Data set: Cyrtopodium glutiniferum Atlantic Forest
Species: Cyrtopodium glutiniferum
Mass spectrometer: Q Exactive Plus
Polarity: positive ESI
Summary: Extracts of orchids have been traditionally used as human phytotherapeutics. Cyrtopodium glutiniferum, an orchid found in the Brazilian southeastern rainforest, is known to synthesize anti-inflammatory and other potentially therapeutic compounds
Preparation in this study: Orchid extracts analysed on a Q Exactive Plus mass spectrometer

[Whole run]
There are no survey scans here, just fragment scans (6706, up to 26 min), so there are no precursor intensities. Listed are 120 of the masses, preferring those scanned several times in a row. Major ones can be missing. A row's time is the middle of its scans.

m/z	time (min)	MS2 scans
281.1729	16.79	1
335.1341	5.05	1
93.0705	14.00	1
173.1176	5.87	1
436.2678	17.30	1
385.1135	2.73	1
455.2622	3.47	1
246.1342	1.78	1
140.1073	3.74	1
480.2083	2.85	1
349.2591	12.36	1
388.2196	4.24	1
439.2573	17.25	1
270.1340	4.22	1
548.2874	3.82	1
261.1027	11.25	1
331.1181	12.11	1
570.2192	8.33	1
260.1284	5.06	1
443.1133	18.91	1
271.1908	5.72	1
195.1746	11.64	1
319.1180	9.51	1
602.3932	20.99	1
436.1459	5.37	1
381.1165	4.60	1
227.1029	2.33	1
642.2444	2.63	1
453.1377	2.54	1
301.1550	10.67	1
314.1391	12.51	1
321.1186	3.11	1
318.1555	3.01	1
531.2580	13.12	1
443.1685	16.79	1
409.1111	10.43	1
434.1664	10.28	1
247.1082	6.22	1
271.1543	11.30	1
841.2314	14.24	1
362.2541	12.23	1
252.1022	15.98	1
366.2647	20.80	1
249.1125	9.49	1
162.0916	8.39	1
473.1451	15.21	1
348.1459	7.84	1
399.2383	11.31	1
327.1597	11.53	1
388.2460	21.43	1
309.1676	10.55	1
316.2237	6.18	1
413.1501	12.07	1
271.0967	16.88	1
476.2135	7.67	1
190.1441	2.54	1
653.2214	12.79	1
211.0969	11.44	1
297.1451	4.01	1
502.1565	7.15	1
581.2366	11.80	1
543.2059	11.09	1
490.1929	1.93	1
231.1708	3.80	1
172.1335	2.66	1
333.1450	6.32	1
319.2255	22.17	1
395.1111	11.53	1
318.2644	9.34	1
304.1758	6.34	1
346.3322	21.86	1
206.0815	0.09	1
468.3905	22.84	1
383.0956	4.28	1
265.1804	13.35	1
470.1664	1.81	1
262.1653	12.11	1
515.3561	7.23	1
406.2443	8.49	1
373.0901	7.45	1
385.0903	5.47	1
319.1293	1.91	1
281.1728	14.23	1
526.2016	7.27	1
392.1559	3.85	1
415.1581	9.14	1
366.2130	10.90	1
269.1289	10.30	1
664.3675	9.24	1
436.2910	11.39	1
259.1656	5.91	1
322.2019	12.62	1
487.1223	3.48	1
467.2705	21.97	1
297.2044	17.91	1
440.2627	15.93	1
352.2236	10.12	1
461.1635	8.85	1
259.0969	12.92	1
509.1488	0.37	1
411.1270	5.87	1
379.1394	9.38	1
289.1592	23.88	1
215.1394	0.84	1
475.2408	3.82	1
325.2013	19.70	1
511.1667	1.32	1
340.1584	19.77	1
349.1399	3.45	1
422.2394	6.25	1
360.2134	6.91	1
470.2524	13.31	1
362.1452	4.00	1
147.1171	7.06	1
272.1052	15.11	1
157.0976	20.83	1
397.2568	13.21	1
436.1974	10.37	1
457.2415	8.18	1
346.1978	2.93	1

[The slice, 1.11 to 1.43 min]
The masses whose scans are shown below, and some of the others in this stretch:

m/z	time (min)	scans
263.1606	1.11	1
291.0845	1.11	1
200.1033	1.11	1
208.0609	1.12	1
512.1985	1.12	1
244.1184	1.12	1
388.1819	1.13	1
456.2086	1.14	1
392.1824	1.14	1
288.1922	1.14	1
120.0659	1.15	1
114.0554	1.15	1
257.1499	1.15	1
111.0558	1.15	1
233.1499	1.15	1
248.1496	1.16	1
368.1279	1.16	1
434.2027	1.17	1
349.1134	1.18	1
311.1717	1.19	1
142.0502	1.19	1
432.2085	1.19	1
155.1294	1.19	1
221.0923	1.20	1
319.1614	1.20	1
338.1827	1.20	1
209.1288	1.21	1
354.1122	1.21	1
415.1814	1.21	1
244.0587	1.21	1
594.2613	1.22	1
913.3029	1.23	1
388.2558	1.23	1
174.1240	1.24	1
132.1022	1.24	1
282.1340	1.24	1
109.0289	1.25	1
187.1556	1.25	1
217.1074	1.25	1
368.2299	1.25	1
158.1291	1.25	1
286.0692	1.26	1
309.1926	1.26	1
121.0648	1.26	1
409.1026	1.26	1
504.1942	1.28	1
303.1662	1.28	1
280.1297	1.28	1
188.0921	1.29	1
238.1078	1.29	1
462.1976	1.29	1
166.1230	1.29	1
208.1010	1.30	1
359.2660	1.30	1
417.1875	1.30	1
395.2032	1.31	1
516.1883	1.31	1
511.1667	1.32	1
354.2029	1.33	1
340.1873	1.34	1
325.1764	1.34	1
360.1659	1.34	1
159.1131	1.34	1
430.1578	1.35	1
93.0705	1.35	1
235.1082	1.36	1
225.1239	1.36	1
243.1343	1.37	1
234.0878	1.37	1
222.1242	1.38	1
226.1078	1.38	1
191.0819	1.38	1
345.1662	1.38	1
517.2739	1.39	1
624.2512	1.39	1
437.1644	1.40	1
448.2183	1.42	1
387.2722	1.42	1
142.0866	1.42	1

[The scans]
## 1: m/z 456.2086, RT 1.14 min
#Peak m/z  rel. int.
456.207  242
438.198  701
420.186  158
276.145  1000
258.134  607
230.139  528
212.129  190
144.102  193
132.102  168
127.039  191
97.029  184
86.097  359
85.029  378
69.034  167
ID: Assigned ions: 276.145 C12H22NO6+, 258.134 C12H20NO5+. C18H34NO12+; most likely C18H33NO12 as [M+H]+. No structure assigned. Confidence 0.95.
Ranked candidates for C18H33NO12 [M+H]+:
  0.23 CC(C)CC(NCC1(O)OCC(O)C(OC2OC(CO)C(O)C(O)C2O)C1O)C(=O)O
  0.13 CC(C)CC(NCC1(O)OC(CO)C(OC2OC(CO)C(O)C(O)C2O)C1O)C(=O)O
  0.64 none of these

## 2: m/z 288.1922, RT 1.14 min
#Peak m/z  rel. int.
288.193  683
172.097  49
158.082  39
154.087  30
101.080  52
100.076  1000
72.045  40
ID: The ion is C13H26N3O4+. Confidence 1.00.

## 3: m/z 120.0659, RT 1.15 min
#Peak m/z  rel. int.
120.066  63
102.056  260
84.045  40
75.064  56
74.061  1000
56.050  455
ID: The ion is C4H10NO3+. Possibly formed in the source. Confidence 1.00.

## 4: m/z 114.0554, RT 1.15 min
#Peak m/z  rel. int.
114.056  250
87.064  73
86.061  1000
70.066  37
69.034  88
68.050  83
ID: Peaks explained: 86.061 C4H8NO+, 69.034 C4H5O+, 68.050 C4H6N+. The ion is C5H8NO2+. Confidence 1.00.

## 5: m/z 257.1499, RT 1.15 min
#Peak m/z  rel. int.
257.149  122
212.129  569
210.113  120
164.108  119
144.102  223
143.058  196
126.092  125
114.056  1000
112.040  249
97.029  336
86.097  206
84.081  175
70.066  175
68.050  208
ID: Tentative composition C12H21N2O4+. Confidence 0.79.

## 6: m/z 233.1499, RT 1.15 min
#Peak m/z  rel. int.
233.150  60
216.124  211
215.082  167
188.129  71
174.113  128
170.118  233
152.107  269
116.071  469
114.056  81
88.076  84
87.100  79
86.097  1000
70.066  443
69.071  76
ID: Assigned product ions: 116.071 C5H10NO2+, 86.097 C5H12N+. The ion is C10H21N2O4+. Confidence 1.00.

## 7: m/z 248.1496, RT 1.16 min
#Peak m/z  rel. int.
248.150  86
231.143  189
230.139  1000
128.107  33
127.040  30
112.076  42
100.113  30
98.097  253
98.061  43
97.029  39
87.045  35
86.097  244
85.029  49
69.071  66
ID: Fragment formulas: 230.139 C11H20NO4+, 98.097 C6H12N+, 98.061 C5H8NO+, 86.097 C5H12N+, 85.029 C4H5O2+, 69.071 C5H9+. The ion is C11H22NO5+. Confidence 1.00.

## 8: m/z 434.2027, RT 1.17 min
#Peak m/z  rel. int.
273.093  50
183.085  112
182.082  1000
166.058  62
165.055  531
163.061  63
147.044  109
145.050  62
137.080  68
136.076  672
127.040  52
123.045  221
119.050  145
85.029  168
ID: Low-mass fragments fit 163.061 C6H11O5+, 145.050 C6H9O4+, 136.076 C8H10NO+, 123.045 C7H7O2+, 85.029 C4H5O2+. Commonly read as 136.076 (tyrosine immonium), though other structures fit. Formula: undetermined. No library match.

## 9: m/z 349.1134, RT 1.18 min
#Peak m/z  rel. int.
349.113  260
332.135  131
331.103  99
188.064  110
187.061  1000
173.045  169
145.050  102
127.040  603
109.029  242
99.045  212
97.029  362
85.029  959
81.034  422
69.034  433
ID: The ion is C14H21O10+. Confidence 0.99.

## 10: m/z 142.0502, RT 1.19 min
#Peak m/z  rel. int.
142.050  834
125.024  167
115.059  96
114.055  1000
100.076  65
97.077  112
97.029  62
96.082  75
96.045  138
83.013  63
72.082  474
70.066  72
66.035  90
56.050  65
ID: The ion is C6H8NO3+. Confidence 0.99.

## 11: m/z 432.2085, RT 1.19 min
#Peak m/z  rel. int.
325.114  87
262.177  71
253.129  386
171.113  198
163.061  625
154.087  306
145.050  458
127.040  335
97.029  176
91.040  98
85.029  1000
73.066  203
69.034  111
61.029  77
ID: Assigned ions: 253.129 C10H21O7+, 163.061 C6H11O5+, 145.050 C6H9O4+, 85.029 C4H5O2+. The ion is C16H34NO12+. Confidence 0.99.

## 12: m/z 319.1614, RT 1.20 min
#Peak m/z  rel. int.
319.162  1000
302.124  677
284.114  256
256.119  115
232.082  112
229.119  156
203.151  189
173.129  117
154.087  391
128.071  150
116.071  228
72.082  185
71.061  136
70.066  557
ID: Low-mass fragments fit 154.087 C8H12NO2+, 128.071 C6H10NO2+, 116.071 C5H10NO2+, 72.082 C4H10N+, 70.066 C4H8N+. Commonly read as 70.066 (proline immonium), though other structures fit. Tentative formulas, best first: C12H23N4O6+ 0.19. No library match.

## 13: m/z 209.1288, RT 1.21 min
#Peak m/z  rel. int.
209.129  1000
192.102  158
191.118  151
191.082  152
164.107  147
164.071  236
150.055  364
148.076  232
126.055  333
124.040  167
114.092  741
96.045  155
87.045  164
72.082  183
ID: The ion is C11H17N2O2+. Confidence 0.96.

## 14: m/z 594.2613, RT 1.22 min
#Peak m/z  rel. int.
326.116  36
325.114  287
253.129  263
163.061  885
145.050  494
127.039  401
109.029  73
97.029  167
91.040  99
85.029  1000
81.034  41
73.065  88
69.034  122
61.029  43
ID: C22H44NO17+; most likely C22H40O17 as [M+NH4]+. No structure assigned. Confidence 0.99.

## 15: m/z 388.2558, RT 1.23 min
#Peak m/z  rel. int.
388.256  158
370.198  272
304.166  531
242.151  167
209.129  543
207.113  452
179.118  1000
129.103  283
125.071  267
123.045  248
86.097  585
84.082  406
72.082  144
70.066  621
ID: Tentative composition C17H34N5O5+. This spectrum alone may not be enough to confirm it. Confidence 0.58.
Ranked candidates for C17H33N5O5 [M+H]+:
  0.11 glutaminylleucyllysine, CC(C)CC(NC(=O)C(N)CCC(N)=O)C(=O)NC(CCCCN)C(=O)O
  0.09 glutaminylisoleucyllysine, CCC(C)C(NC(=O)C(N)CCC(N)=O)C(=O)NC(CCCCN)C(=O)O
  0.80 none of these

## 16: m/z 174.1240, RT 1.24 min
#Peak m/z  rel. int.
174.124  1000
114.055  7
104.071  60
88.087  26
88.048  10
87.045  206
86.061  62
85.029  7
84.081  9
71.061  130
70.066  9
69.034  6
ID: Peaks explained: 104.071 C4H10NO2+, 88.087 C3H10N3+, 87.045 C4H7O2+, 86.061 C4H8NO+, 71.061 C3H7N2+, 70.066 C4H8N+. C7H16N3O2+; most likely C7H15N3O2 as [M+H]+. No structure assigned. Confidence 0.92.
Ranked candidates for C7H15N3O2 [M+H]+:
  0.13 4-[[amino(dimethylamino)methylidene]amino]butanoic acid, CN(C)C(N)=NCCCC(=O)O
  0.87 none of these

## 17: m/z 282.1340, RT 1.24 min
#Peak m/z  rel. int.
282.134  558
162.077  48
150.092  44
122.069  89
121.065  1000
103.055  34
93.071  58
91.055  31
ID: The ion is C14H20NO5+. Confidence 1.00.

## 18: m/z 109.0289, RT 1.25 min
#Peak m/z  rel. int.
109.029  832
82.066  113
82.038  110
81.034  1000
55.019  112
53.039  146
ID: Fragment formulas: 81.034 C5H5O+, 53.039 C4H5+. The ion is C6H5O2+. Confidence 1.00.
Ranked candidates:
  0.27 1,4-benzoquinone, O=C1C=CC(=O)C=C1 as [M+H]+
  0.10 5-Hydroxymethyl-2-furancarboxaldehyde, O=Cc1ccc(CO)o1 as [M+H-H2O]+
  0.06 1,2-Benzoquinone, O=C1C=CC=CC1=O as [M+H]+
  0.57 none of these

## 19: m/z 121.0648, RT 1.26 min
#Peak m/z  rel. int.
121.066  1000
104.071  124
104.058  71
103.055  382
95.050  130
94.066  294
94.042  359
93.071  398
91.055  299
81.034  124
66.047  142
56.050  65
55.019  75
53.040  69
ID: The ion is C8H9O+. Confidence 1.00.

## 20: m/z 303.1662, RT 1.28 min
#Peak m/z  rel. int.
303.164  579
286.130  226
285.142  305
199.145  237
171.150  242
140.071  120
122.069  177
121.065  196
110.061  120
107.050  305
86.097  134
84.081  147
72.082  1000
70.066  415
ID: Low-mass fragments fit 171.150 C9H19N2O+, 86.097 C5H12N+, 84.081 C5H10N+, 72.082 C4H10N+, 70.066 C4H8N+. Commonly read as 70.066 (proline immonium), though other structures fit. Formula: undetermined. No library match.

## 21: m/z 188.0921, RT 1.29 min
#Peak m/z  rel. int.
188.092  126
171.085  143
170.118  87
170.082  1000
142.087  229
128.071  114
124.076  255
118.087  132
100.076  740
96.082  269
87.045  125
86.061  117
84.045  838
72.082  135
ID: C8H14NO4+; most likely C8H13NO4 as [M+H]+. No structure assigned. Confidence 0.79.

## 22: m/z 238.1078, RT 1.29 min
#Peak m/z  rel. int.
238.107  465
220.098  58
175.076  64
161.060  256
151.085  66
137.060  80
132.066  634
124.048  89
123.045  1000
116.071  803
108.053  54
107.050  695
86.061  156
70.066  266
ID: The ion is C12H16NO4+. Confidence 0.98.

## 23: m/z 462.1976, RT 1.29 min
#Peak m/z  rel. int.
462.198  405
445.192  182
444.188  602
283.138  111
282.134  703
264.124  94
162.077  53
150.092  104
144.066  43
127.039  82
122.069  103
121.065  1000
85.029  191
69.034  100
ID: The ion is C20H32NO11+. Confidence 1.00.

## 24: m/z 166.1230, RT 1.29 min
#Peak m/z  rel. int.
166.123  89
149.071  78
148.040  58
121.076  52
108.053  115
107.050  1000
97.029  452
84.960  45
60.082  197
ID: Fragments: 107.050 C7H7O+, 60.082 C3H10N+. The ion is C10H16NO+. Confidence 1.00.

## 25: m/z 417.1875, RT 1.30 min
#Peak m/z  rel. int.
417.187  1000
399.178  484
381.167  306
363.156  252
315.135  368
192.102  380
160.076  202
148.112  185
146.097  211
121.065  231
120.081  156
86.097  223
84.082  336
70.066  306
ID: Peaks explained: 399.178 C18H27N2O8+, 315.135 C17H19N2O4+, 192.102 C11H14NO2+. Formula C18H28N2O9 ([M+H]+), rings plus double bonds: 6. No structure assigned.

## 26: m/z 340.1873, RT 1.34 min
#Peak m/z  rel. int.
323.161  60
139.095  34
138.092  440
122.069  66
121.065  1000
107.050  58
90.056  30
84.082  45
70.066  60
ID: The ion is C16H26N3O5+. Confidence 0.99.

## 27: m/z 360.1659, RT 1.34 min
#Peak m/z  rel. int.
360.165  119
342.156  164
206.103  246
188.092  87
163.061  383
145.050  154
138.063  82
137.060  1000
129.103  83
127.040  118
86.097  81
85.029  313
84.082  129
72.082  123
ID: Assigned ions: 163.061 C6H11O5+, 137.060 C8H9O2+, 85.029 C4H5O2+. The ion is C16H26NO8+. Confidence 0.99.

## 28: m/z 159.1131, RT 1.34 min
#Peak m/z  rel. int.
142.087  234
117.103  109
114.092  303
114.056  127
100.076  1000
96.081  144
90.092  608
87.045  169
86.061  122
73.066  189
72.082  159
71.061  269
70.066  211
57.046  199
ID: C7H15N2O2+; most likely C7H14N2O2 as [M+H]+. No structure assigned. Confidence 0.83.

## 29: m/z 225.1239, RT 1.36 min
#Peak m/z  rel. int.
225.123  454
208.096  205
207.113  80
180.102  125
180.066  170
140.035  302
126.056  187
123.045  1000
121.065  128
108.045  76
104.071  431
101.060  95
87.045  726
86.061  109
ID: Fragment formulas: 123.045 C7H7O2+, 104.071 C4H10NO2+, 87.045 C4H7O2+. The ion is C11H17N2O3+. Confidence 0.98.

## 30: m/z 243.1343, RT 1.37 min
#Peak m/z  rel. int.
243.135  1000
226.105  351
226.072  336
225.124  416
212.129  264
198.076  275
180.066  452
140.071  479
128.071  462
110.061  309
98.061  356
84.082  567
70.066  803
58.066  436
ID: C11H19N2O4+; most likely C11H18N2O4 as [M+H]+. No structure assigned. Confidence 0.72.

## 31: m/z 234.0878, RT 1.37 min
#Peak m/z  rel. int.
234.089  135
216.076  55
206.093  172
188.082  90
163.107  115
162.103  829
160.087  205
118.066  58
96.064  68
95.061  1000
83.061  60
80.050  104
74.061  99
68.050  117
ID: C11H12N3O3+; most likely C11H11N3O3 as [M+H]+. No structure assigned. Confidence 0.91.
Ranked candidates for C11H11N3O3 [M+H]+:
  0.13 O=Cc1cccn1C(Cc1cnc[nH]1)C(=O)O (in silico)
  0.87 none of these

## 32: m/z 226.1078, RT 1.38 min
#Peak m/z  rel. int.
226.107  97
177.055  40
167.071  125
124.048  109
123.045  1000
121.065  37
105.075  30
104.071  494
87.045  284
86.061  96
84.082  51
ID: The ion is C11H16NO4+. Confidence 1.00.

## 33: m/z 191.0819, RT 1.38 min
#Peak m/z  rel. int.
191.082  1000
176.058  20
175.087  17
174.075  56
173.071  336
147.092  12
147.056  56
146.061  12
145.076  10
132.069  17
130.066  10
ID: Assigned product ions: 173.071 C10H9N2O+, 147.056 C8H7N2O+. C10H11N2O2+; most likely C10H10N2O2 as [M+H]+. No structure assigned. Confidence 0.93.
Ranked candidates for C10H10N2O2 [M+H]+:
  0.20 2-[(1S)-1-hydroxyethyl]-1H-quinazolin-4-one, CC(O)c1nc(O)c2ccccc2n1
  0.80 none of these

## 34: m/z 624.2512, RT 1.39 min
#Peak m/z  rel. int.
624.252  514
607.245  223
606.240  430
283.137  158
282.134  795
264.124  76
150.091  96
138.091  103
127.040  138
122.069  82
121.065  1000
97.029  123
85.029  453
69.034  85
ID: C26H42NO16+; most likely C26H41NO16 as [M+H]+. No structure assigned. Confidence 0.99.

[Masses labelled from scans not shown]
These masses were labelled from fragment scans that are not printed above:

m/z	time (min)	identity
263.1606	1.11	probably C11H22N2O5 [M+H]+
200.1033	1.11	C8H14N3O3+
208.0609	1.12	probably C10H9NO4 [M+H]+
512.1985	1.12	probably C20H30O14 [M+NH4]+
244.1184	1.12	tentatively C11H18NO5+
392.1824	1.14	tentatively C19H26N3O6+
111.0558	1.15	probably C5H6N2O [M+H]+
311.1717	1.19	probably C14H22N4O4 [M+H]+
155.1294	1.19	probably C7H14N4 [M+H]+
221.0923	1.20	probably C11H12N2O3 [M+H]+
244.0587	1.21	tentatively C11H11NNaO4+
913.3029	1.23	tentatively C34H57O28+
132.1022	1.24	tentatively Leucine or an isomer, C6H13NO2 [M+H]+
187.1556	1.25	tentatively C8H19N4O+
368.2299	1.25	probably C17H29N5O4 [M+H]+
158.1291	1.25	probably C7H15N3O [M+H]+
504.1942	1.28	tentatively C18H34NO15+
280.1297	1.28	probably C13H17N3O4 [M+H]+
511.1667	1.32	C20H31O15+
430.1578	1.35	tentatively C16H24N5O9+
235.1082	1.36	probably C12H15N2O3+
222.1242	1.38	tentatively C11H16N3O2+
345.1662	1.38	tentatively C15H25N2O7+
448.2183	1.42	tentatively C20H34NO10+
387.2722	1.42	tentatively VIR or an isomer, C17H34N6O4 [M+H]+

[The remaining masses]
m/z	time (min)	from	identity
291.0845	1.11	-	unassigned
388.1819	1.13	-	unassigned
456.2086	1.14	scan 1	probably C18H33NO12 [M+H]+
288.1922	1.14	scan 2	C13H26N3O4+
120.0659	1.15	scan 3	C4H10NO3+
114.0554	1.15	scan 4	C5H8NO2+
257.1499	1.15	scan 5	tentatively C12H21N2O4+
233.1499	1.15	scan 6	C10H21N2O4+
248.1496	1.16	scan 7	C11H22NO5+
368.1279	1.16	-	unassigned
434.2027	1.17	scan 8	unassigned
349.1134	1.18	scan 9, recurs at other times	C14H21O10+ (perhaps background, or a peak's tail)
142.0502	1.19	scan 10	C6H8NO3+
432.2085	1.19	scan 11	C16H34NO12+
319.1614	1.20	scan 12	unassigned
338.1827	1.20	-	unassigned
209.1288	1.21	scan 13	C11H17N2O2+
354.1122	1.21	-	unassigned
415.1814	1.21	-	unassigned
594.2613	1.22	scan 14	probably C22H40O17 [M+NH4]+
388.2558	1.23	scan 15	tentatively C17H34N5O5+
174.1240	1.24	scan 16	probably C7H15N3O2 [M+H]+
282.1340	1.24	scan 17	C14H20NO5+
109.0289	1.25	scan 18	C6H5O2+
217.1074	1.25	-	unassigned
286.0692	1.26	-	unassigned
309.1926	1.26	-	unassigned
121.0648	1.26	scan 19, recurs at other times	C8H9O+ (perhaps background, or a peak's tail)
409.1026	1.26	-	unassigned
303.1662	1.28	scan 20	unassigned
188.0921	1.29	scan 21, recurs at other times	probably C8H13NO4 [M+H]+ (perhaps background, or a peak's tail)
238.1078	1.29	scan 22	C12H16NO4+
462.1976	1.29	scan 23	C20H32NO11+
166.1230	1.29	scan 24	C10H16NO+
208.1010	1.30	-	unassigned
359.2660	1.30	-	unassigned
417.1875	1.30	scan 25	probably C18H28N2O9 [M+H]+
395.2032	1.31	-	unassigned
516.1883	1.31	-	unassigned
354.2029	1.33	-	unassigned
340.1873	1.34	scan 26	C16H26N3O5+
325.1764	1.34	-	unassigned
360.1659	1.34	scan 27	C16H26NO8+
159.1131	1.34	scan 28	probably C7H14N2O2 [M+H]+
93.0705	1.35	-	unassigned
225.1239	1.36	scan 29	C11H17N2O3+
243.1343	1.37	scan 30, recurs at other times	probably C11H18N2O4 [M+H]+ (perhaps background, or a peak's tail)
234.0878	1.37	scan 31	probably C11H11N3O3 [M+H]+
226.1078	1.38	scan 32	C11H16NO4+
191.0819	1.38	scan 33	probably C10H10N2O2 [M+H]+
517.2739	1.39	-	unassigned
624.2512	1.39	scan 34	probably C26H41NO16 [M+H]+
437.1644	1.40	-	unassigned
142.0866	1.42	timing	probably [M+H-NH3]+ of the molecule that gives 159.1131 (C7H14N2O2)

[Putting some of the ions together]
- At 1.34 min, 2 masses probably come from one molecule, C7H14N2O2: 159.1131 [M+H]+ and 142.0866 [M+H-NH3]+.